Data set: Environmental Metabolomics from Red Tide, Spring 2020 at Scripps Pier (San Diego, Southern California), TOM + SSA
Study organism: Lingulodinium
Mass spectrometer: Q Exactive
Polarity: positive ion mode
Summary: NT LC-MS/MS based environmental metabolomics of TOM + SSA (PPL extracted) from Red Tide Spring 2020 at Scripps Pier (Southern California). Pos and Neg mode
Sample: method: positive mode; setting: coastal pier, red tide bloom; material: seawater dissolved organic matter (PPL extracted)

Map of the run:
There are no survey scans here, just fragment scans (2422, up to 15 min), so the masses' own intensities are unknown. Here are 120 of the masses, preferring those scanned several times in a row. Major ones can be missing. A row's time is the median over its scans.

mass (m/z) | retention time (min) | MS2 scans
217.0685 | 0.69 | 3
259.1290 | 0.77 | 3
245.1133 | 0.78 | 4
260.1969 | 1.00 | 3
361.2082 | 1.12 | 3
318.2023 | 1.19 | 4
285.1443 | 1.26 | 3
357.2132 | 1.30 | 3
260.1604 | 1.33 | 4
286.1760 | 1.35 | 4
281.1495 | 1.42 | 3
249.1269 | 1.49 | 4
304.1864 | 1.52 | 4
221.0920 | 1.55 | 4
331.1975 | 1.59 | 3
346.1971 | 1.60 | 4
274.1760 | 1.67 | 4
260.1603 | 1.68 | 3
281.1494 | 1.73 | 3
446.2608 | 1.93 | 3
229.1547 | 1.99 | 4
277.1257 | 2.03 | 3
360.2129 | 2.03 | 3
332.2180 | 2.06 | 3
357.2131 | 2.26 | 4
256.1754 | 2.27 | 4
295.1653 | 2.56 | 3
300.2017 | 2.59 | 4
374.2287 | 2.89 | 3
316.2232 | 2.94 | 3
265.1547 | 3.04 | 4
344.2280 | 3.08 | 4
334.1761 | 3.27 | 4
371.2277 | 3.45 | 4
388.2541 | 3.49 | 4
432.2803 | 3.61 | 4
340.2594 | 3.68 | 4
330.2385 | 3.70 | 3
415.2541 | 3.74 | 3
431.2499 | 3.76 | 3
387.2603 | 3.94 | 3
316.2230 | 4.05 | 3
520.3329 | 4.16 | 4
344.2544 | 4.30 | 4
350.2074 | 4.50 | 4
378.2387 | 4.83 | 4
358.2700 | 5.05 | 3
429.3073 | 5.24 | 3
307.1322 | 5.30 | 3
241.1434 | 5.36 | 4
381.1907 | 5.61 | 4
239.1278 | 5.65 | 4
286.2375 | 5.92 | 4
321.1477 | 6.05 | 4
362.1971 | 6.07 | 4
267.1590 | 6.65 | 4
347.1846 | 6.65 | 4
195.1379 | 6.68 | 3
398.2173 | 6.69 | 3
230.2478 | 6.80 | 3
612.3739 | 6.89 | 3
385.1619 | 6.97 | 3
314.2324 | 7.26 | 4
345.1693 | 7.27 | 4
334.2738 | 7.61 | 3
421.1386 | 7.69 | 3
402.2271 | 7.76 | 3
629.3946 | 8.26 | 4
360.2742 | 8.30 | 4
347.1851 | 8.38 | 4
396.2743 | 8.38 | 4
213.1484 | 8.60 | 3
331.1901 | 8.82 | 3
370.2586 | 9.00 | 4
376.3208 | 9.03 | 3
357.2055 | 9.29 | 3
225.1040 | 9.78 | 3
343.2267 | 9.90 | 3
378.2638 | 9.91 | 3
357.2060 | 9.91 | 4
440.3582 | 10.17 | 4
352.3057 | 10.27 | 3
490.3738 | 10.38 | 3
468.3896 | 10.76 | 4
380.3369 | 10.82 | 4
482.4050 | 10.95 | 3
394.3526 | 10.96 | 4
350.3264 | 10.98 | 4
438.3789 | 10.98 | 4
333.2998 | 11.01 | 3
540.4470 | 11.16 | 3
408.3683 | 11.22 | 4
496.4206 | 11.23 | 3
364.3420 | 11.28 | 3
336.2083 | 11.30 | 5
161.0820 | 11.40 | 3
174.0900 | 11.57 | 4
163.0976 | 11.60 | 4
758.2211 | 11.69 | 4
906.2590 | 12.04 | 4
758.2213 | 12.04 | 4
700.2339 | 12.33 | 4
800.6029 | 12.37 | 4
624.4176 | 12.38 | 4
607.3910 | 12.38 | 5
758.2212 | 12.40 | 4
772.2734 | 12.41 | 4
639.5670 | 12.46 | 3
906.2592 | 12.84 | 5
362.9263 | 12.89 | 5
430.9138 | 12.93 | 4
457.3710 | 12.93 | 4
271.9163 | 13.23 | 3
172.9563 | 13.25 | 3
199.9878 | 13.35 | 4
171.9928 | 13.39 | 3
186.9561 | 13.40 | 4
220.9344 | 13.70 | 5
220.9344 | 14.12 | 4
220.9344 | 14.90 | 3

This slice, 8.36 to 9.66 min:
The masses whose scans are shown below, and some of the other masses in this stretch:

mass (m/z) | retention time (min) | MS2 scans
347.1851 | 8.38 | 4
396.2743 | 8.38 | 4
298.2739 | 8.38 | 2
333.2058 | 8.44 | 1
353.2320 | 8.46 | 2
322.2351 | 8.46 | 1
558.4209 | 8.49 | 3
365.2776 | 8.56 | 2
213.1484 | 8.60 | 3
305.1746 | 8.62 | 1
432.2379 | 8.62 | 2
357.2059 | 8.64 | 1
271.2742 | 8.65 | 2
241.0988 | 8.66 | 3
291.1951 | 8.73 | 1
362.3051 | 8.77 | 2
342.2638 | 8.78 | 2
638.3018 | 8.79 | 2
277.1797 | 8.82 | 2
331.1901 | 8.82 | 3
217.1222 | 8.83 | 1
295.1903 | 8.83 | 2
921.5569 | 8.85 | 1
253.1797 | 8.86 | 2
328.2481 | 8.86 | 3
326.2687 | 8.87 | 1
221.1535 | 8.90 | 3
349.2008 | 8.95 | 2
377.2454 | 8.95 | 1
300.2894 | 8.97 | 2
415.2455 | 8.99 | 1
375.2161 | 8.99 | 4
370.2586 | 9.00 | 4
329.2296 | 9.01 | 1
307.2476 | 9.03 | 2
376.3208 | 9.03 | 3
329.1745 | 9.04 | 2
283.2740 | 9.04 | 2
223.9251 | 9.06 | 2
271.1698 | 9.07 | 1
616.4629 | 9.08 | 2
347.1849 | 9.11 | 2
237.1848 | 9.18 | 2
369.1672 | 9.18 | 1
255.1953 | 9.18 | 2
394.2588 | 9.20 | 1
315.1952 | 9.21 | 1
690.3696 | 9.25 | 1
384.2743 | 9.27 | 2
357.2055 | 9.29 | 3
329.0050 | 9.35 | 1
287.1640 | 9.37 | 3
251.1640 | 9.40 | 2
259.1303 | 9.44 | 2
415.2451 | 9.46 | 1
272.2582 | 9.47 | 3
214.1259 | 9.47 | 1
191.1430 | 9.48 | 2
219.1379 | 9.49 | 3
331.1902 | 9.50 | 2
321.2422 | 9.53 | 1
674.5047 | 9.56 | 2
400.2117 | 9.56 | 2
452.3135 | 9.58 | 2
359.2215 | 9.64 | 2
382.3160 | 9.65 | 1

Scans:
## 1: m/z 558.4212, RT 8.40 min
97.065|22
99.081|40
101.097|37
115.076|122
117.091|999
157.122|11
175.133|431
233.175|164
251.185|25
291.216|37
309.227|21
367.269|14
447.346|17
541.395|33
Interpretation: Tentatively PPG (9), CC(O)COC(C)COC(C)COC(C)COC(C)COC(C)COC(C)COC(C)COC(C)CO (C27H56O10, [M+NH4]+). Estimated probability 0.67.
Structure candidates for C27H56O10 [M+NH4]+, most likely first:
0.67 PPG (9), CC(O)COC(C)COC(C)COC(C)COC(C)COC(C)COC(C)COC(C)COC(C)CO
0.33 none of these
Peak formulas, by exact mass:
99.081 C6H11O+
115.076 C6H11O2+
117.091 C6H13O2+
175.133 C9H19O3+
233.175 C12H25O4+

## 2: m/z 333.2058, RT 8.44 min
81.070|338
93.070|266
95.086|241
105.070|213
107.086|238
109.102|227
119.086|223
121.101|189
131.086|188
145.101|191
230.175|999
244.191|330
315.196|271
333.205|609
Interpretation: C20H29O4+; most likely C20H28O4 as [M+H]+. No structure assigned. Estimated probability 0.84.
Peak formulas, by exact mass:
81.070 C6H9+
93.070 C7H9+
95.086 C7H11+
105.070 C8H9+
107.086 C8H11+
109.102 C8H13+
119.086 C9H11+
121.101 C9H13+
131.086 C10H11+
145.101 C11H13+ (loss of C9H16O4)
315.196 C20H27O3+ (loss of H2O)
333.205 C20H29O4+ (precursor)

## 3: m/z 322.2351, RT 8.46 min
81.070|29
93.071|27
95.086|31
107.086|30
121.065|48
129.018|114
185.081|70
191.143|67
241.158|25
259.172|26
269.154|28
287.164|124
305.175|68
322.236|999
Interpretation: Ion formula C17H33NNaO3+; adduct and structure open. Another ion of the same compound would help confirm this.

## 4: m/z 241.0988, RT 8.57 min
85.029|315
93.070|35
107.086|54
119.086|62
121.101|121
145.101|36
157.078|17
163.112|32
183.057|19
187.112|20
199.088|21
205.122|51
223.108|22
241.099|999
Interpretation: Tentative formulas, best first: C12H18O3P+ 0.57; C13H18ClO2+ 0.40. Assuming C12H18O3P+: fragment formulas: 145.101 C11H13+, 121.101 C9H13+, 119.086 C9H11+, 107.086 C8H11+, 93.070 C7H9+. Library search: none.

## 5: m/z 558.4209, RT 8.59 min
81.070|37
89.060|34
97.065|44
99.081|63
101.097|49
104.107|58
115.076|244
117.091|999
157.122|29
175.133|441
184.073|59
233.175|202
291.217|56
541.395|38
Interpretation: Tentatively PPG (9), CC(O)COC(C)COC(C)COC(C)COC(C)COC(C)COC(C)COC(C)COC(C)CO (C27H56O10, [M+NH4]+). Estimated probability 0.66.
Structure candidates for C27H56O10 [M+NH4]+, most likely first:
0.66 PPG (9), CC(O)COC(C)COC(C)COC(C)COC(C)COC(C)COC(C)COC(C)COC(C)CO
0.34 none of these
Peak formulas, by exact mass:
97.065 C6H9O+
99.081 C6H11O+
101.097 C6H13O+
115.076 C6H11O2+
117.091 C6H13O2+
175.133 C9H19O3+
233.175 C12H25O4+
291.217 C15H31O5+

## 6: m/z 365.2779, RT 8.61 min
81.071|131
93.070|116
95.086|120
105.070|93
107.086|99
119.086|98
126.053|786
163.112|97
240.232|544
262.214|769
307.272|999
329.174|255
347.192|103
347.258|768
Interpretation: By mass alone: 163.112 C11H15O+, 119.086 C9H11+, 107.086 C8H11+, 105.070 C8H9+, 95.086 C7H11+, 93.070 C7H9+. No formula scored well. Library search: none.

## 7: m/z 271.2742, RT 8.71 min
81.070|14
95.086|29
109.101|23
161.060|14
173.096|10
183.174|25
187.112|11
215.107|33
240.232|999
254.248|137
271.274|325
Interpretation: Tentatively N-[3-(methylamino)propyl]dodecanamide, CCCCCCCCCCCC(=O)NCCCNC or a related isomer (C16H34N2O, [M+H]+). Estimated probability 0.67.
Peak formulas, by exact mass:
240.232 C15H30NO+ (loss of CH5N)
254.248 C16H32NO+ (loss of NH3)
271.274 C16H35N2O+ (precursor)

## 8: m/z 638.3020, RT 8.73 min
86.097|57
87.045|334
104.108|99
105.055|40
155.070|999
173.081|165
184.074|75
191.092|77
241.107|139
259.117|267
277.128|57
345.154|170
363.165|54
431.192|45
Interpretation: [M+NH4]+ of C28H44O15, probably CC(O)CC(=O)OC(C)CC(=O)OC(C)CC(=O)OC(C)CC(=O)OC(C)CC(=O)OC(C)CC(=O)OC(C)CC(=O)O. Estimated probability 0.73. Class: Carboxylic acids and derivatives.
Structure candidates for C28H44O15 [M+NH4]+, most likely first:
0.73 CC(O)CC(=O)OC(C)CC(=O)OC(C)CC(=O)OC(C)CC(=O)OC(C)CC(=O)OC(C)CC(=O)OC(C)CC(=O)O
0.27 none of these
Peak formulas, by exact mass:
87.045 C4H7O2+
155.070 C8H11O3+
173.081 C8H13O4+
191.092 C8H15O5+
241.107 C12H17O5+
259.117 C12H19O6+
277.128 C12H21O7+
345.154 C16H25O8+
363.165 C16H27O9+
431.192 C20H31O10+

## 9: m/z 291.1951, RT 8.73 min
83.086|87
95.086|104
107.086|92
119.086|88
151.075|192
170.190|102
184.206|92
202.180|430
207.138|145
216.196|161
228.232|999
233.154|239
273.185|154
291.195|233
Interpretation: Ion formula probably C18H27O3+. Much of the strong signal is not assigned to this ion.

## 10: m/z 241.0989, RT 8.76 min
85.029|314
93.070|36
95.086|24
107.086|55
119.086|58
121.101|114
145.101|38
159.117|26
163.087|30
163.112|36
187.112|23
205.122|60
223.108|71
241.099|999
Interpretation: Tentative formulas, best first: C12H18O3P+ 0.54; C13H18ClO2+ 0.43. Assuming C12H18O3P+: peaks explained: 159.117 C12H15+, 145.101 C11H13+, 121.101 C9H13+, 119.086 C9H11+, 107.086 C8H11+, 95.086 C7H11+, 93.070 C7H9+. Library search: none.

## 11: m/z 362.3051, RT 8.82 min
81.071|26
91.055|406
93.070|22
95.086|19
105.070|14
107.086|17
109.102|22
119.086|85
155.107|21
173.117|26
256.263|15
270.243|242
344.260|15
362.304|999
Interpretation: Tentatively C[N+](C)(CCCCCCCCCCCCCC(=O)O)Cc1ccccc1 or a related isomer (C23H40NO2, [M]+). Estimated probability 0.67.
Peak formulas, by exact mass:
81.071 C6H9+
91.055 C7H7+
93.070 C7H9+
95.086 C7H11+
107.086 C8H11+
109.102 C8H13+
119.086 C9H11+
155.107 C9H15O2+
270.243 C16H32NO2+ (loss of C7H8)
362.304 C23H40NO2+ (precursor)

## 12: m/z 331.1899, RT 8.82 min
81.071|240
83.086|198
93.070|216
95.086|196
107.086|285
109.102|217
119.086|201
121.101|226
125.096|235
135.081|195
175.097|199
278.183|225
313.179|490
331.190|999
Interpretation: Ion formula C20H27O4+; adduct and structure open. Estimated probability 0.99.
Peak formulas, by exact mass:
81.071 C6H9+
83.086 C6H11+
93.070 C7H9+
95.086 C7H11+
107.086 C8H11+
109.102 C8H13+
119.086 C9H11+
121.101 C9H13+
125.096 C8H13O+
135.081 C9H11O+ (loss of C11H16O3)
175.097 C8H15O4+ (loss of C12H12)
331.190 C20H27O4+ (precursor)

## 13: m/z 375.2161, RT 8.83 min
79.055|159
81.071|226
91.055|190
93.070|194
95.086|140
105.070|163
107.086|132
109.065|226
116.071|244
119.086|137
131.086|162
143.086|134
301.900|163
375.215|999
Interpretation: Ion formula C22H31O5+; adduct and structure open. Estimated probability 0.99.
Peak formulas, by exact mass:
79.055 C6H7+
81.071 C6H9+
91.055 C7H7+
93.070 C7H9+
95.086 C7H11+
105.070 C8H9+
107.086 C8H11+
109.065 C7H9O+
119.086 C9H11+
131.086 C10H11+
143.086 C11H11+
375.215 C22H31O5+ (precursor)

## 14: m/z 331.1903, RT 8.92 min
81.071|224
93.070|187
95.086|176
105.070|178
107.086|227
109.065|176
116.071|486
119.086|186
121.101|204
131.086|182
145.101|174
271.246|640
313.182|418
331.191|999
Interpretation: Ion formula C20H27O4+; adduct and structure open. Estimated probability 0.99.
Peak formulas, by exact mass:
81.071 C6H9+
93.070 C7H9+
95.086 C7H11+
105.070 C8H9+
107.086 C8H11+
109.065 C7H9O+
119.086 C9H11+
121.101 C9H13+
131.086 C10H11+
145.101 C11H13+ (loss of C9H14O4)
331.191 C20H27O4+ (precursor)

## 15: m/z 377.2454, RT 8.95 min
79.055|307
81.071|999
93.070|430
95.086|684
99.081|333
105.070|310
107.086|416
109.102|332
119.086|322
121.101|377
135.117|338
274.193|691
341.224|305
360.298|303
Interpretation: By mass alone: 135.117 C10H15+, 121.101 C9H13+, 119.086 C9H11+, 109.102 C8H13+, 107.086 C8H11+, 105.070 C8H9+, 99.081 C6H11O+, 95.086 C7H11+, 93.070 C7H9+. No formula scored well. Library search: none.

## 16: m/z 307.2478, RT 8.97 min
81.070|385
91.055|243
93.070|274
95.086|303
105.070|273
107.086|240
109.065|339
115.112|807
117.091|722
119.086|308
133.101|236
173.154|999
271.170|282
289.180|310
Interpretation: C16H35O5+; most likely C16H34O5 as [M+H]+. No structure assigned. Estimated probability 0.88.
Structure candidates for C16H34O5 [M+H]+, most likely first:
0.10 CCCCOCC(C)OCC(C)OCC(C)OCC(C)O
0.04 2-[2-[2-(2-butoxypropoxy)propoxy]propoxy]propan-1-ol, CCCCOC(C)COC(C)COC(C)COC(C)CO
0.86 none of these
Peak formulas, by exact mass:
81.070 C6H9+
91.055 C7H7+
93.070 C7H9+
95.086 C7H11+
105.070 C8H9+
107.086 C8H11+
109.065 C7H9O+
115.112 C7H15O+ (loss of C9H20O4)
117.091 C6H13O2+ (loss of C10H22O3)
119.086 C9H11+
133.101 C10H13+
173.154 C10H21O2+ (loss of C6H14O3)

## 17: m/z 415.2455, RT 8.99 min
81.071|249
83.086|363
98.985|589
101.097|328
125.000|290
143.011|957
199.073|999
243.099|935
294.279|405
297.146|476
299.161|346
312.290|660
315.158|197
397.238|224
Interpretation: Tentatively bis(2-butoxyethyl) 2-(3-hydroxybutoxy)ethyl phosphate, CCCCOCCOP(=O)(OCCOCCCC)OCCOCCC(C)O (C18H39O8P, [M+H]+). Estimated probability 0.56.
Structure candidates for C18H39O8P [M+H]+, most likely first:
0.56 bis(2-butoxyethyl) 2-(3-hydroxybutoxy)ethyl phosphate, CCCCOCCOP(=O)(OCCOCCCC)OCCOCCC(C)O
0.10 bis(2-butoxyethyl) 2-(4-hydroxybutoxy)ethyl phosphate, CCCCOCCOP(=O)(OCCOCCCC)OCCOCCCCO
0.05 bis(2-butoxyethyl) 2-(1-hydroxybutoxy)ethyl phosphate, CCCCOCCOP(=O)(OCCOCCCC)OCCOC(O)CCC
0.04 bis(2-butoxyethyl) 2-(2-hydroxybutoxy)ethyl phosphate, CCCCOCCOP(=O)(OCCOCCCC)OCCOCC(O)CC (in silico)
0.25 none of these
Peak formulas, by exact mass:
81.071 C6H9+
83.086 C6H11+
98.985 H4O4P+
101.097 C6H13O+
125.000 C2H6O4P+
143.011 C2H8O5P+
199.073 C6H16O5P+
243.099 C8H20O6P+ (loss of C10H20O2)
297.146 C12H26O6P+ (loss of C6H14O2)
299.161 C12H28O6P+ (loss of C6H12O2)
315.158 C12H28O7P+ (loss of C6H12O)

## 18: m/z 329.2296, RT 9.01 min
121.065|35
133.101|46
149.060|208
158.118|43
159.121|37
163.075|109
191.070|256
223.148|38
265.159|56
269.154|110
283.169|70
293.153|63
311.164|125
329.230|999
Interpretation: Appears at about the same time as scan 16, and the two masses fit one molecule, C16H34O5, as [M+H]+ there and [M+Na]+ here. The ion is then C16H34NaO5+.

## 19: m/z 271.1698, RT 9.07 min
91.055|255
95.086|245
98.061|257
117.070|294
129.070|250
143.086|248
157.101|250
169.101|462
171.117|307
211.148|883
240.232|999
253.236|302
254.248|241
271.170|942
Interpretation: Ion formula probably C18H23O2+. Estimated probability 0.60.
Structure candidates for C18H22O2 [M+H]+, most likely first:
0.19 Dienedione, CC12CCC3=C4CCC(=O)C=C4CCC3C1CCC2=O
0.81 none of these
Peak formulas, by exact mass:
91.055 C7H7+ (loss of C11H16O2)
95.086 C7H11+ (loss of C11H12O2)
117.070 C9H9+ (loss of C9H14O2)
129.070 C10H9+ (loss of C8H14O2)
143.086 C11H11+ (loss of C7H12O2)
157.101 C12H13+ (loss of C6H10O2)
169.101 C13H13+ (loss of C5H10O2)
171.117 C13H15+ (loss of C5H8O2)
211.148 C16H19+ (loss of C2H4O2)
271.170 C18H23O2+ (precursor)

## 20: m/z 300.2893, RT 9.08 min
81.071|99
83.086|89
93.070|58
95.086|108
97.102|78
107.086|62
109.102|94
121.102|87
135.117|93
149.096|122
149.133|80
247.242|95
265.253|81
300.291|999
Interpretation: Ion formula C18H38NO2+; adduct and structure open. Estimated probability 1.00.
Peak formulas, by exact mass:
81.071 C6H9+
83.086 C6H11+
93.070 C7H9+
95.086 C7H11+
97.102 C7H13+
107.086 C8H11+
109.102 C8H13+
121.102 C9H13+
135.117 C10H15+
149.133 C11H17+
247.242 C18H31+ (loss of 2 H2O + NH3)
265.253 C18H33O+ (loss of H2O + NH3)
300.291 C18H38NO2+ (precursor)

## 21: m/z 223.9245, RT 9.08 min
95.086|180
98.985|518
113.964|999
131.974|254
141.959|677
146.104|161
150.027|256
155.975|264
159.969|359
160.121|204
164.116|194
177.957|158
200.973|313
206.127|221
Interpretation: No formula scored well. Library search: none.

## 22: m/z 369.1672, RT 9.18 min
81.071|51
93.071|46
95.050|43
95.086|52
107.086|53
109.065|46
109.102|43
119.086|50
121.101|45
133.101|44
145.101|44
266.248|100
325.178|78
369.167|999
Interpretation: C20H26NaO5+; most likely C20H26O5 as [M+Na]+. No structure assigned. Estimated probability 0.94.
Peak formulas, by exact mass:
81.071 C6H9+
93.071 C7H9+
95.050 C6H7O+
95.086 C7H11+
107.086 C8H11+
109.065 C7H9O+
109.102 C8H13+
119.086 C9H11+
121.101 C9H13+
133.101 C10H13+
145.101 C11H13+
325.178 C19H26NaO3+ (loss of CO2)
369.167 C20H26NaO5+ (precursor)

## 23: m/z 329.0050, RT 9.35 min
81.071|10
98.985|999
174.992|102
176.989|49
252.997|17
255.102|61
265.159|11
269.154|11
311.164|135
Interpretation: Ion formula probably C9H19Cl3O4P+. What was isolated is the M+2 isotope of that ion.

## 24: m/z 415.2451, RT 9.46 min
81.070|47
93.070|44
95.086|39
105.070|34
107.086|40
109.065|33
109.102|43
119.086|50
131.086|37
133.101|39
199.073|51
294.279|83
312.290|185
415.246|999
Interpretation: C23H36NaO5+; most likely C23H36O5 as [M+Na]+. No structure assigned. This scan alone may not settle the call. Estimated probability 0.76.
Peak formulas, by exact mass:
81.070 C6H9+
93.070 C7H9+
95.086 C7H11+
105.070 C8H9+
107.086 C8H11+
109.065 C7H9O+
109.102 C8H13+
119.086 C9H11+
131.086 C10H11+
133.101 C10H13+
199.073 C11H12NaO2+
415.246 C23H36NaO5+ (precursor)

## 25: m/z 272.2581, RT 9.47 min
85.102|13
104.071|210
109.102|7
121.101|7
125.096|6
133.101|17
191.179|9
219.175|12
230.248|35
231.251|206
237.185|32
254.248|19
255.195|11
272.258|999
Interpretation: C16H34NO2+; most likely C16H33NO2 as [M+H]+. No structure assigned. Estimated probability 0.87. Class: Carboxylic acids and derivatives.
Structure candidates for C16H33NO2 [M+H]+, most likely first:
0.05 2-(Dodecyldimethylammonio)acetate, CCCCCCCCCCCC[N+](C)(C)CC(=O)[O-]
0.95 none of these
Peak formulas, by exact mass:
85.102 C6H13+ (loss of C10H21NO2)
104.071 C4H10NO2+ (loss of C12H24)
133.101 C10H13+
191.179 C14H23+
230.248 C14H32NO+ (loss of C2H2O)
254.248 C16H32NO+ (loss of H2O)
272.258 C16H34NO2+ (precursor)

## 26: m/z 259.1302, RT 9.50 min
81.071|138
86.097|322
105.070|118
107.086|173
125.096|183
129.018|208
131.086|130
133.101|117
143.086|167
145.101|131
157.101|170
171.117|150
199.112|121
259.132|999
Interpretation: By mass alone: 145.101 C11H13+, 133.101 C10H13+, 131.086 C10H11+, 129.018 C5H5O4+, 125.096 C8H13O+, 107.086 C8H11+, 105.070 C8H9+, 86.097 C5H12N+. Often a marker: 86.097 (leucine or isoleucine immonium); isomers are possible. No formula scored well. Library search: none.

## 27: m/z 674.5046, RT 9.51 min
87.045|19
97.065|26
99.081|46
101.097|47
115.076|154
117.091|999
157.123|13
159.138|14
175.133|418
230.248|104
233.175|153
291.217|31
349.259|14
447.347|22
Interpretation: [M+NH4]+ of C33H68O12, probably PPG (11), CC(O)COC(C)COC(C)COC(C)COC(C)COC(C)COC(C)COC(C)COC(C)COC(C)COC(C)CO. Estimated probability 0.71. Class: Organooxygen compounds.
Structure candidates for C33H68O12 [M+NH4]+, most likely first:
0.71 PPG (11), CC(O)COC(C)COC(C)COC(C)COC(C)COC(C)COC(C)COC(C)COC(C)COC(C)COC(C)CO
0.29 none of these
Peak formulas, by exact mass:
99.081 C6H11O+
101.097 C6H13O+
115.076 C6H11O2+
117.091 C6H13O2+
175.133 C9H19O3+
230.248 C14H32NO+
233.175 C12H25O4+

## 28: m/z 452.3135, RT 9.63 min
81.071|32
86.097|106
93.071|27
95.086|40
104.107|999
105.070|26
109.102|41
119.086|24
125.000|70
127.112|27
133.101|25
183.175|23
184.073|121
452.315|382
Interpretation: C22H47NO6P+; most likely C22H46NO6P as [M+H]+. No structure assigned. Estimated probability 0.80.
Peak formulas, by exact mass:
86.097 C5H12N+
104.107 C5H14NO+
109.102 C8H13+
125.000 C2H6O4P+
184.073 C5H15NO4P+
452.315 C22H47NO6P+ (precursor)

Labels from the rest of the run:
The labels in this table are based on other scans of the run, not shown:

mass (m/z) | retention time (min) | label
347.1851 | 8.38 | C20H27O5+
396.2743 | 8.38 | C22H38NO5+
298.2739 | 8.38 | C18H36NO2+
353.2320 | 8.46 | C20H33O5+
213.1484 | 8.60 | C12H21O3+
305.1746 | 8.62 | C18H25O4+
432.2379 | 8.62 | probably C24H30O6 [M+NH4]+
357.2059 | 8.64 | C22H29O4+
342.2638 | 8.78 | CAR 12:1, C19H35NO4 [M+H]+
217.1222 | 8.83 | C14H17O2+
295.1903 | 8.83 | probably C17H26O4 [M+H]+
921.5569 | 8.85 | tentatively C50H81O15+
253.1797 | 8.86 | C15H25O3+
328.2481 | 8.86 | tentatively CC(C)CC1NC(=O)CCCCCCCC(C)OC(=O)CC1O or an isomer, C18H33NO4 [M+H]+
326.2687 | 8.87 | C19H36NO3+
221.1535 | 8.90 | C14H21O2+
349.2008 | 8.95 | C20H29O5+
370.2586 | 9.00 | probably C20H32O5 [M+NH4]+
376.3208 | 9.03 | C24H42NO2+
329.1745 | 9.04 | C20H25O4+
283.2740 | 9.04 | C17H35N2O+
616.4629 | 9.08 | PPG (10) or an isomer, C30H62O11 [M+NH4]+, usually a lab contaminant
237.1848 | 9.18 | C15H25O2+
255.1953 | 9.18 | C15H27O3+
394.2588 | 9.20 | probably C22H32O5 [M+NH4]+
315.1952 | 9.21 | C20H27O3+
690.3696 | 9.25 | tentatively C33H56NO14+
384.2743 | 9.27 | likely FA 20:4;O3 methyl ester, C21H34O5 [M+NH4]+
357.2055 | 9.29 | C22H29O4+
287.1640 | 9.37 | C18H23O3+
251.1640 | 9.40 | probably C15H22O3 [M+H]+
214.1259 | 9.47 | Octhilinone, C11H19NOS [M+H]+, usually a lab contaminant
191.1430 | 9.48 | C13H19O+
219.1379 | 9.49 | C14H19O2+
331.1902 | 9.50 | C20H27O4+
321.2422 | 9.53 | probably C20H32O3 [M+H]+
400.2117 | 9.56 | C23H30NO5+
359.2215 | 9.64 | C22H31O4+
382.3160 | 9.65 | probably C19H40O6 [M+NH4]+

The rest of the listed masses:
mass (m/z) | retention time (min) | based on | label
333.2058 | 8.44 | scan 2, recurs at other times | probably C20H28O4 [M+H]+ (perhaps background, or a peak's tail)
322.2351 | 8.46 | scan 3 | probably C17H33NNaO3+
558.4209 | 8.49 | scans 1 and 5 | tentatively PPG (9), C27H56O10 [M+NH4]+, usually a lab contaminant
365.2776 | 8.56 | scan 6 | unassigned
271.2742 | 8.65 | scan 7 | tentatively N-[3-(methylamino)propyl]dodecanamide or an isomer, C16H34N2O [M+H]+, usually a lab contaminant
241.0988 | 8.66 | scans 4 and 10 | unassigned
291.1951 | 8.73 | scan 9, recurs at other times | tentatively C18H27O3+ (the spectrum may be mixed) (perhaps background, or a peak's tail)
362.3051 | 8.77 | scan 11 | tentatively C[N+](C)(CCCCCCCCCCCCCC(=O)O)Cc1ccccc1 or an isomer, C23H40NO2 [M]+
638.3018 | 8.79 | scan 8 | likely CC(O)CC(=O)OC(C)CC(=O)OC(C)CC(=O)OC(C)CC(=O)OC(C)CC(=O)OC(C)CC(=O)OC(C)CC(=O)O, C28H44O15 [M+NH4]+, usually a lab contaminant
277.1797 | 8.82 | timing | probably [M+H-H2O]+ of the molecule that gives 295.1903 (C17H26O4)
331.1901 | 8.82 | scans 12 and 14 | C20H27O4+
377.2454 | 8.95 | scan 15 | unassigned
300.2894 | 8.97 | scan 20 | C18H38NO2+
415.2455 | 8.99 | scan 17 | tentatively bis(2-butoxyethyl) 2-(3-hydroxybutoxy)ethyl phosphate, C18H39O8P [M+H]+, usually a lab contaminant
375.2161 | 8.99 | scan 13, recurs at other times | C22H31O5+ (perhaps background, or a peak's tail)
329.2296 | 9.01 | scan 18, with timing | probably [M+Na]+ of the molecule that gives 307.2476 (C16H34O5)
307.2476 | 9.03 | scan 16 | probably C16H34O5 [M+H]+
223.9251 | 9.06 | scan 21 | unassigned
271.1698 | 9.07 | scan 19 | tentatively C18H23O2+
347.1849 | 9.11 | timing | probably [M+H]+ of the molecule that gives 369.1672 (C20H26O5)
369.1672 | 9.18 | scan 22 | probably C20H26O5 [M+Na]+
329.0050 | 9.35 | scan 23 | perhaps an isotope peak of C9H19Cl3O4P+
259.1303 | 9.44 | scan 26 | unassigned
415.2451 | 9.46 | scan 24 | probably C23H36O5 [M+Na]+
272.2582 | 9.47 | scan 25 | probably C16H33NO2 [M+H]+
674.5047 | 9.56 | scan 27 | likely PPG (11), C33H68O12 [M+NH4]+, usually a lab contaminant
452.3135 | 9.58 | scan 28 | probably C22H46NO6P [M+H]+

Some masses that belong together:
- At 8.83 min, 2 masses probably come from one molecule, C17H26O4: 295.1903 [M+H]+ and 277.1797 [M+H-H2O]+.
- At 9.03 min, 2 masses probably come from one molecule, C16H34O5: 307.2476 [M+H]+ and 329.2296 [M+Na]+.
- At 9.18 min, 2 masses probably come from one molecule, C20H26O5: 369.1672 [M+Na]+ and 347.1849 [M+H]+.